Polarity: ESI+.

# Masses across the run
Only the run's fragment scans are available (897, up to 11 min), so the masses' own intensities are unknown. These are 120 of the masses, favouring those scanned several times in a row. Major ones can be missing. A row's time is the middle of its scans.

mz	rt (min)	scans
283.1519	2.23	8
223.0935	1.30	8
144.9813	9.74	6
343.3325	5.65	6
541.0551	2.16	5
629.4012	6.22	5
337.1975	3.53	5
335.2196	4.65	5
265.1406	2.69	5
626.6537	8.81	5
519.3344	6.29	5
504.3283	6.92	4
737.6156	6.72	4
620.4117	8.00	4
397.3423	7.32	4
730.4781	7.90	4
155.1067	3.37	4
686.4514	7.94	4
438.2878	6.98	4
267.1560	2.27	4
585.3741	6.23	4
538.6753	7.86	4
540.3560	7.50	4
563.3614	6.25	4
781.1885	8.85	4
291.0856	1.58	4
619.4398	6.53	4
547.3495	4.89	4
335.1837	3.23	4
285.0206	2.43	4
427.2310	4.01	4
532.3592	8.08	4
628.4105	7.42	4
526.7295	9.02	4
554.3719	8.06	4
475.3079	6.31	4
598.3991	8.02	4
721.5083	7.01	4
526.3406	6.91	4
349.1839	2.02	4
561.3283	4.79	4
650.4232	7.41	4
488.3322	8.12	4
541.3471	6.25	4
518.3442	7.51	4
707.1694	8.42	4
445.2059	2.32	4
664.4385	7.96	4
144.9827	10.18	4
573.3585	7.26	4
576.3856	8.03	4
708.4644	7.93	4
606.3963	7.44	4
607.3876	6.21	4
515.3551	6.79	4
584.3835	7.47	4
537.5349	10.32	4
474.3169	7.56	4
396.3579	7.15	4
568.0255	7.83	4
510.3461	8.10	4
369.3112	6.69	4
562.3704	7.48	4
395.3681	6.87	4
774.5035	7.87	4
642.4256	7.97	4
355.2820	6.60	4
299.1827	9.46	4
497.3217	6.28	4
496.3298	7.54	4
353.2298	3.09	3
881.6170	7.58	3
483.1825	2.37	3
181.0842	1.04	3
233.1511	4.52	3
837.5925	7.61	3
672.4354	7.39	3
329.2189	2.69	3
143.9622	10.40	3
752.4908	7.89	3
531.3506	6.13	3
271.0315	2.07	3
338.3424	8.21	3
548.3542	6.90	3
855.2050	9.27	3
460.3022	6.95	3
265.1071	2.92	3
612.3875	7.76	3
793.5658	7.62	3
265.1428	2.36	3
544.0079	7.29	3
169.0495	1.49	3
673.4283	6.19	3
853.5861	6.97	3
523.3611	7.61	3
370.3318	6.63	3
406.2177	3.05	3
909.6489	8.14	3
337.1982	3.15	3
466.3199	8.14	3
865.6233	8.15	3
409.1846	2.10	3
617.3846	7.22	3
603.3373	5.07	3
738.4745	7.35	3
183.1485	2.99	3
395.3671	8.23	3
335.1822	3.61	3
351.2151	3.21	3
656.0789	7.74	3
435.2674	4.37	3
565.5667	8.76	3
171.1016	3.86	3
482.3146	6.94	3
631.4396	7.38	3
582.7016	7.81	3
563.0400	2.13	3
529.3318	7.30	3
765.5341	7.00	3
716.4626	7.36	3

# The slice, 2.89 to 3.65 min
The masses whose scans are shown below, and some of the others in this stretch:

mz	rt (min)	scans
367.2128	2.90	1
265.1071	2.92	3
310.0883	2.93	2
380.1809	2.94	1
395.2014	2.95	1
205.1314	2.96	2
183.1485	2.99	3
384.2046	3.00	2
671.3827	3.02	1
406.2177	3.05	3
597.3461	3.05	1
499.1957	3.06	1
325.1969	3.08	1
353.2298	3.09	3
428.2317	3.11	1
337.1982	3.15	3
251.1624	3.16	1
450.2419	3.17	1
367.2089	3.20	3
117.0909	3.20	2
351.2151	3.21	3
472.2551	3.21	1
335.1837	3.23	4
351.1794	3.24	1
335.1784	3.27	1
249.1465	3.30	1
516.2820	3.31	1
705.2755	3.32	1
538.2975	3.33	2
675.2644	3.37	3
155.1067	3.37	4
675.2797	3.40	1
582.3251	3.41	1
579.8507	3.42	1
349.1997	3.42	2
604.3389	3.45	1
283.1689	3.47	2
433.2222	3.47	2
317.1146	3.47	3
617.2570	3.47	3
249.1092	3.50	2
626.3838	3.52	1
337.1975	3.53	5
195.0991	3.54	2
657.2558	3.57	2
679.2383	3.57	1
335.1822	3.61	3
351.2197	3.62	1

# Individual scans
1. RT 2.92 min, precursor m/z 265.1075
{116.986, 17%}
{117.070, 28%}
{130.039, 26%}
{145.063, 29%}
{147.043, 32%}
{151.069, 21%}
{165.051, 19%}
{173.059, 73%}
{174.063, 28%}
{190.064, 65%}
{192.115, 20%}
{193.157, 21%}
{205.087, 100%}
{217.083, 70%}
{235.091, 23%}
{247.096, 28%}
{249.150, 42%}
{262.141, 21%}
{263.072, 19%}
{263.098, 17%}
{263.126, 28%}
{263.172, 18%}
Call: Best ion formula, uncertain: C14H17O5+.

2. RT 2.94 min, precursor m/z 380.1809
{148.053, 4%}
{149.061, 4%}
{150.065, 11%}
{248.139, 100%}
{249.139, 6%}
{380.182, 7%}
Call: Best ion formula, uncertain: C18H26N3O6+. This scan alone may not settle the call.
Annotated peaks: 380.182 C18H26N3O6+ precursor; 248.139 C13H18N3O2+ (C5H8O4 lost)

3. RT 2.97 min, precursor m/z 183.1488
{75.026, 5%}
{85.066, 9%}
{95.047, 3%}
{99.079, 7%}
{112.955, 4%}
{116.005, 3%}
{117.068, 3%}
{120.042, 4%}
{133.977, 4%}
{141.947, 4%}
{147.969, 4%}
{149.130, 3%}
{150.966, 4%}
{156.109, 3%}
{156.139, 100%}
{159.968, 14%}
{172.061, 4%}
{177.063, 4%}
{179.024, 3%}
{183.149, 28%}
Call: The ion is C10H19N2O+. This scan alone may not settle the call.

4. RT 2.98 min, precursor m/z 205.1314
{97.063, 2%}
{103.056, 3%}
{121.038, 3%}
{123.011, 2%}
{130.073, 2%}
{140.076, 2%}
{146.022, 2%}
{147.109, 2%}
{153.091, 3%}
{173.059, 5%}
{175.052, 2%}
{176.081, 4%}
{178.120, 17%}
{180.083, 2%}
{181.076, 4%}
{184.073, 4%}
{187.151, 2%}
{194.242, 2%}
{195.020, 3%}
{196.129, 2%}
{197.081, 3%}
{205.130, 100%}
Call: Best ion formula, uncertain: C10H18N2NaO+. This scan alone may not settle the call.

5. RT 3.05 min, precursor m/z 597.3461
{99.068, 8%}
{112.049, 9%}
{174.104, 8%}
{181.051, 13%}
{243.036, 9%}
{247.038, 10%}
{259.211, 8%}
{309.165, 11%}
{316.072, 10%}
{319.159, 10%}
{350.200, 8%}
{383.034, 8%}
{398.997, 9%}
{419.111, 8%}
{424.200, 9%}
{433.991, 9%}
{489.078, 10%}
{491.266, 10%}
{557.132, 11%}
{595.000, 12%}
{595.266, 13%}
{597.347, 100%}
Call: Best ion formula, uncertain: C26H54NaO13+. This ion alone may not settle the call.

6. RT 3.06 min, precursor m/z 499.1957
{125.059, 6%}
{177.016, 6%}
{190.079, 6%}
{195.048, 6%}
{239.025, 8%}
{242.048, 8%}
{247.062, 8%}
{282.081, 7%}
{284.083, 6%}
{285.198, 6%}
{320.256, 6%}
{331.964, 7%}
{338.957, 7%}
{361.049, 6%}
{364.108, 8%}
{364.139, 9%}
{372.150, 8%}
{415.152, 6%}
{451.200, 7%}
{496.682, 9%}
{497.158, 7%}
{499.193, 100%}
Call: Best ion formula, uncertain: C25H32NaO9+. This scan alone may not settle the call.

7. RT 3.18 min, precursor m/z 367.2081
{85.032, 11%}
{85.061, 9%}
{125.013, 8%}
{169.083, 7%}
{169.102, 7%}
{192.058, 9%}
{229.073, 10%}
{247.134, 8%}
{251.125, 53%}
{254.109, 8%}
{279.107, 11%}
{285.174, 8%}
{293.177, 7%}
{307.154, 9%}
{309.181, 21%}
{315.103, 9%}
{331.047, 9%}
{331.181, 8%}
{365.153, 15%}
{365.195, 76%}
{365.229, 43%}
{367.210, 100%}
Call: Best ion formula, uncertain: C18H32NaO6+. This scan alone may not settle the call.

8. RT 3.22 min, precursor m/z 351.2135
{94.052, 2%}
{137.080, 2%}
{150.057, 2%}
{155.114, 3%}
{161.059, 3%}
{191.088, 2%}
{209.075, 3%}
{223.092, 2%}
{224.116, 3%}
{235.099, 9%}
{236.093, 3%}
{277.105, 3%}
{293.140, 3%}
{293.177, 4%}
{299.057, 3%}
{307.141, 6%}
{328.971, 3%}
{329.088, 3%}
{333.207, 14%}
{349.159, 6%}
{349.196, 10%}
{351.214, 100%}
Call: Best ion formula, uncertain: C18H32NaO5+. This spectrum alone may not be enough to confirm it.

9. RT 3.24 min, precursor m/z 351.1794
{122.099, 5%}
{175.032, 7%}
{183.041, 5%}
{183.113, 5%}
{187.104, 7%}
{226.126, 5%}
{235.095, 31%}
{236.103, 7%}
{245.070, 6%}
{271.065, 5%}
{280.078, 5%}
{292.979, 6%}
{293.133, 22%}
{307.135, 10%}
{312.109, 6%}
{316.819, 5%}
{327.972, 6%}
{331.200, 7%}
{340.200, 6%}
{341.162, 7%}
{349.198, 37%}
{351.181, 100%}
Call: Best ion formula, uncertain: C17H28NaO6+. This scan alone may not settle the call.

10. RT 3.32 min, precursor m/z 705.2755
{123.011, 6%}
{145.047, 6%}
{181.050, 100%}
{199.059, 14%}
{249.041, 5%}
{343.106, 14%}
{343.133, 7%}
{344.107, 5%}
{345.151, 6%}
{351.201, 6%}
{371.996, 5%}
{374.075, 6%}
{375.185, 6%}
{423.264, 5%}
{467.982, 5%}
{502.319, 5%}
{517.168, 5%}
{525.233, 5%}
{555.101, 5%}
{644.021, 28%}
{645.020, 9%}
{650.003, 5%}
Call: Best ion formula, uncertain: C35H45O15+. This scan alone may not settle the call.
Annotated peaks: 525.233 C26H37O11+ (C9H8O4 lost); 517.168 C26H29O11+ (C9H16O4 lost); 375.185 C14H31O11+; 351.201 C16H31O8+; 343.133 C23H19O3+; 199.059 C9H11O5+; 181.050 C9H9O4+

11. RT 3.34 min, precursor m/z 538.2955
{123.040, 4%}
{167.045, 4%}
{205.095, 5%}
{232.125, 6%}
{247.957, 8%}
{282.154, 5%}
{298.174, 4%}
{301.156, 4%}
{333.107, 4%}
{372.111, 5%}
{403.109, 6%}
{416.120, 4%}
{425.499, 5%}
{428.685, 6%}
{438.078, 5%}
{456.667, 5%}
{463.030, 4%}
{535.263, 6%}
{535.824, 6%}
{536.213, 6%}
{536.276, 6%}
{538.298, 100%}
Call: Best ion formula, uncertain: C26H45NNaO9+. This ion alone may not settle the call.

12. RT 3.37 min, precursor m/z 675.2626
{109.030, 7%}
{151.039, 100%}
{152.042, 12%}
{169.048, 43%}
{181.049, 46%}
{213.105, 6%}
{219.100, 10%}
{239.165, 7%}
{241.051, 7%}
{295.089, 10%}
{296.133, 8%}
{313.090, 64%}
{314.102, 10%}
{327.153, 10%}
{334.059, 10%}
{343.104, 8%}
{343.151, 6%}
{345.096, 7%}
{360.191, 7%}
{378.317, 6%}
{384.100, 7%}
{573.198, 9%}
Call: [M+H]+ of C34H42O14; a weak lead is COc1cc(CC(CO)C(CO)Cc2ccc(OC3OC(COC(=O)c4ccc(O)c(OC)c4)C(O)C(O)C3O)c(OC)c2)ccc1O or something close to it. Class: Lignan glycosides. This scan alone may not settle the call.
Possible structures for C34H42O14 [M+H]+ (probability): COc1cc(CC(CO)C(CO)Cc2ccc(OC3OC(COC(=O)c4ccc(O)c(OC)c4)C(O)C(O)C3O)c(OC)c2)ccc1O 36%; not listed 64%
Annotated peaks: 345.096 C18H17O7+; 313.090 C14H17O8+; 181.049 C9H9O4+; 169.048 C8H9O4+; 151.039 C8H7O3+

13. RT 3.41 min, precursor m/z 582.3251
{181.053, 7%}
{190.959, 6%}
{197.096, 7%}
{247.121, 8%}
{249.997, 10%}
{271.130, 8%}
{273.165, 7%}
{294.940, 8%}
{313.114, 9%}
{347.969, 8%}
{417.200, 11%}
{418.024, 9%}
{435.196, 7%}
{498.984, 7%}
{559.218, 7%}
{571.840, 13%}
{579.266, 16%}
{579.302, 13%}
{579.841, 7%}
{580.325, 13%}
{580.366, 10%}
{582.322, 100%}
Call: Best ion formula, uncertain: C28H49NNaO10+. This ion alone may not settle the call.

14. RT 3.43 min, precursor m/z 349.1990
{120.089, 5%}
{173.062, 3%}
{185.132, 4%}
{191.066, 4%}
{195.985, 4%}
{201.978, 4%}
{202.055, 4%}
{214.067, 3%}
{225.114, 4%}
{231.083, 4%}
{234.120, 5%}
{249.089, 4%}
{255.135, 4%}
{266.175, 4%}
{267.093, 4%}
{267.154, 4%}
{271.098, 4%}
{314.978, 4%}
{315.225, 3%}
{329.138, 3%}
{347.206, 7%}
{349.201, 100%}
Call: Best ion formula, uncertain: C20H29O5+. This scan alone may not settle the call.

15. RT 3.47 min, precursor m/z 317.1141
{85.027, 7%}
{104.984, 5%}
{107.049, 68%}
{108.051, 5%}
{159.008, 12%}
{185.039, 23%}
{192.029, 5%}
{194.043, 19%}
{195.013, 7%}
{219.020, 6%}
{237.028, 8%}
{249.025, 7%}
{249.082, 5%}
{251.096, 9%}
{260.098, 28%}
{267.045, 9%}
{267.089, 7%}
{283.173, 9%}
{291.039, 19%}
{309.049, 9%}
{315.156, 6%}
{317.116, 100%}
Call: The ion is C19H18NaO3+. This ion alone may not settle the call.

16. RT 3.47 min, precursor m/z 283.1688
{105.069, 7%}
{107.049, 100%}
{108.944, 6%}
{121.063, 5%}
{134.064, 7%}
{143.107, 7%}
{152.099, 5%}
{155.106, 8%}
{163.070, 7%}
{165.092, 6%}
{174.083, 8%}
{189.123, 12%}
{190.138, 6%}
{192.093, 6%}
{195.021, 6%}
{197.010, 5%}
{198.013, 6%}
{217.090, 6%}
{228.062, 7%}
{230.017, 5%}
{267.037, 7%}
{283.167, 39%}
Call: Ion C19H23O2+, likely [M+H]+ of C19H22O2; structure open.
Annotated peaks: 283.167 C19H23O2+ precursor; 165.092 C10H13O2+ (C9H10 lost); 155.106 C9H15O2+ (C10H8 lost); 143.107 C8H15O2+ (C11H8 lost); 107.049 C7H7O+ (C12H16O lost); 105.069 C8H9+ (C11H14O2 lost)

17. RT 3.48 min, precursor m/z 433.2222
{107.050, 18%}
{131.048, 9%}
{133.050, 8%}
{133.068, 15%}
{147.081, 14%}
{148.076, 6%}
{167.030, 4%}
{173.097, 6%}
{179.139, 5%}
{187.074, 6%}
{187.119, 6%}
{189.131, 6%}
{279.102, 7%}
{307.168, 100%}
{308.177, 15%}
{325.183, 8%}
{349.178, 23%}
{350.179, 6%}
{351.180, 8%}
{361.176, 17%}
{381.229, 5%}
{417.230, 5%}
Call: Best ion formula, uncertain: C24H33O7+.
Possible structures for C24H32O7 [M+H]+ (probability): CCOC(=O)OC1(C(=O)CO)CCC2C3CCC4=CC(=O)C=CC4(C)C3C(O)CC21C 21%; COCC(=O)OC1(C(=O)CO)CCC2C3CCC4=CC(=O)C=CC4(C)C3C(O)CC21C 10%; COCC(=O)OCC(=O)C1(O)CCC2C3CCC4=CC(=O)C=CC4(C)C3C(O)CC21C 7%; CCOC(=O)OCC(=O)C1(O)CCC2C3CCC4=CC(=O)C=CC4(C)C3C(O)CC21C 3%; not listed 59%
Annotated peaks: 351.180 C19H27O6+ (C5H6O lost); 349.178 C23H25O3+; 308.177 C21H24O2+•; 307.168 C21H23O2+; 187.074 C12H11O2+; 173.097 C12H13O+; 147.081 C10H11O+; 133.050 C5H9O4+

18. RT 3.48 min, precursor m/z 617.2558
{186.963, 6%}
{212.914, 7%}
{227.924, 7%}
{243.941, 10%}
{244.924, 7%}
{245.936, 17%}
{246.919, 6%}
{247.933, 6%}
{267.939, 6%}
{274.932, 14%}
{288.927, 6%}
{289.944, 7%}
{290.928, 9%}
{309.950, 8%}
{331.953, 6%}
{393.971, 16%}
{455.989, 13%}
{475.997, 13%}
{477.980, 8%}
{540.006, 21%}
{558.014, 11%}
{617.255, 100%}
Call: Best ion formula, uncertain: C30H42NaO12+. This scan alone may not settle the call. Much of the strong signal is not assigned to this ion.

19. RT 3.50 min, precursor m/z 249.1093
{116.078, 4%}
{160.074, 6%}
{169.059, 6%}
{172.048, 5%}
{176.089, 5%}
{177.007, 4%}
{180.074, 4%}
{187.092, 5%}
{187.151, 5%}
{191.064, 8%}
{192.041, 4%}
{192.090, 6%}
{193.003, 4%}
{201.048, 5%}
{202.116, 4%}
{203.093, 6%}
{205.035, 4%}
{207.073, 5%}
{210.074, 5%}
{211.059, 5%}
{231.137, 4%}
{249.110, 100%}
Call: Best ion formula, uncertain: C12H18NaO4+. This scan alone may not settle the call.

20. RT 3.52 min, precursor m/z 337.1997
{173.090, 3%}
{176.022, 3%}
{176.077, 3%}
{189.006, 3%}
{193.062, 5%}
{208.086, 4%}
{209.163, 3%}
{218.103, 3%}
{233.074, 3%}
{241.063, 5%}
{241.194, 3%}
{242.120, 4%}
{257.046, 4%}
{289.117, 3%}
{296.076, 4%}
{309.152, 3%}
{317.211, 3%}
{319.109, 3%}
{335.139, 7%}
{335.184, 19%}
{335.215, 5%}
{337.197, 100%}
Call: Best ion formula, uncertain: C15H25N6O3+. This scan alone may not settle the call.

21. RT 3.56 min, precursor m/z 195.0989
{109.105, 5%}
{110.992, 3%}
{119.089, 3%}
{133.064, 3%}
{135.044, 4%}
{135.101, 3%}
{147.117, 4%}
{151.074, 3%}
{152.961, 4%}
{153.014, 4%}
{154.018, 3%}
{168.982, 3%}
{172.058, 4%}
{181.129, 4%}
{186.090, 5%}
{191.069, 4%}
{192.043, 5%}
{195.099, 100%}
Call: Best ion formula, uncertain: C9H16NaO3+. This scan alone may not settle the call.

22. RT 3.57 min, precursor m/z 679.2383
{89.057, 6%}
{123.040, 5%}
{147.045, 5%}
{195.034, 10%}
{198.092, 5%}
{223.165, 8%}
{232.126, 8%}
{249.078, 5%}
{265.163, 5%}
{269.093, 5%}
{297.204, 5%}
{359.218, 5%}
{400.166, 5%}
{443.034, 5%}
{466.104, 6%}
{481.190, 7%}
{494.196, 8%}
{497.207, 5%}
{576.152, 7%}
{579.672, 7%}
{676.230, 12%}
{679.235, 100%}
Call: Best ion formula, uncertain: C34H40NaO13+. This ion alone may not settle the call.

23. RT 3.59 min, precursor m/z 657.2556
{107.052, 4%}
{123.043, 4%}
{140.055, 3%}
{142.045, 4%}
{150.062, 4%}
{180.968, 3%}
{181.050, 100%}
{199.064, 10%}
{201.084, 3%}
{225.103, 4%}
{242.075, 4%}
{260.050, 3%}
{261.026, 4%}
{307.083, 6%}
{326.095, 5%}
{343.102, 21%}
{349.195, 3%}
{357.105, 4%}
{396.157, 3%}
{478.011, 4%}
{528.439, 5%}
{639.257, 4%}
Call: Best ion formula, uncertain: C34H41O13+.
Annotated peaks: 343.102 C15H19O9+; 181.050 C9H9O4+; 123.043 C7H7O2+

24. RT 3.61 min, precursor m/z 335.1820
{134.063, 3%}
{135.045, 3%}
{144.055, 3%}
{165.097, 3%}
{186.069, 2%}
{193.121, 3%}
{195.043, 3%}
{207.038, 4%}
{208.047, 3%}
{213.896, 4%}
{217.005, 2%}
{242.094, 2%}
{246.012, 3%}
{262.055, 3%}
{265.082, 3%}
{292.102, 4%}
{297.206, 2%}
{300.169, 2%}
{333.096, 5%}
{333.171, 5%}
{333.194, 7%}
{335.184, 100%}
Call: Best ion formula, uncertain: C17H28NaO5+. This scan alone may not settle the call.

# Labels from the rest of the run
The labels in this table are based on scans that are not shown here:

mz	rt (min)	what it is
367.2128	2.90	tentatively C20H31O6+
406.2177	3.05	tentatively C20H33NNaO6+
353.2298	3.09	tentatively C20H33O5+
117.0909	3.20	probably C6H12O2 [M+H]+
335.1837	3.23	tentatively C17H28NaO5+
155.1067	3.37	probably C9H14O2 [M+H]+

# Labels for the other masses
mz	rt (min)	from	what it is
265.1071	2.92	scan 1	tentatively C14H17O5+
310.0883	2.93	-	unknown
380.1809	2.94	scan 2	tentatively C18H26N3O6+
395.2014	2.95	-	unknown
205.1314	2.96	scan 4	tentatively C10H18N2NaO+
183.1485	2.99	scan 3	probably C10H19N2O+
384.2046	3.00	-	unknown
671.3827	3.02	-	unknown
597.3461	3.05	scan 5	tentatively C26H54NaO13+
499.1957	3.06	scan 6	tentatively C25H32NaO9+
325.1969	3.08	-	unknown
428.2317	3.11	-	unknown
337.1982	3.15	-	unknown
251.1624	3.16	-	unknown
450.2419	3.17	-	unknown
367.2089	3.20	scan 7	tentatively C18H32NaO6+
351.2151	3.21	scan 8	tentatively C18H32NaO5+
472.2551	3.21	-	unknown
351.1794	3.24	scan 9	tentatively C17H28NaO6+
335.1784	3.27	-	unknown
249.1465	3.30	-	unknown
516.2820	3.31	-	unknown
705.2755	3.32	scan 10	tentatively C35H45O15+
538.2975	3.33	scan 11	tentatively C26H45NNaO9+
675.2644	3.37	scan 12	tentatively COc1cc(CC(CO)C(CO)Cc2ccc(OC3OC(COC(=O)c4ccc(O)c(OC)c4)C(O)C(O)C3O)c(OC)c2)ccc1O or an isomer, C34H42O14 [M+H]+
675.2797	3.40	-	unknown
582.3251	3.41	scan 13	tentatively C28H49NNaO10+
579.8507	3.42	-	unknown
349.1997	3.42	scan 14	tentatively C20H29O5+
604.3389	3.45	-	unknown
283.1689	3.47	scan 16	probably C19H22O2 [M+H]+
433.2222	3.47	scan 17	tentatively C24H33O7+
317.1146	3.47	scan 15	probably C19H18NaO3+
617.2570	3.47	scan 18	tentatively C30H42NaO12+ (the spectrum may be mixed)
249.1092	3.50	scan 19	tentatively C12H18NaO4+
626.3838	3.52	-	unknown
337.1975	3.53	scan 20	tentatively C15H25N6O3+
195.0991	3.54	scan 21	tentatively C9H16NaO3+
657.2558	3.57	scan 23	tentatively C34H41O13+
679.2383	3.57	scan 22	tentatively C34H40NaO13+
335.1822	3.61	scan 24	tentatively C17H28NaO5+
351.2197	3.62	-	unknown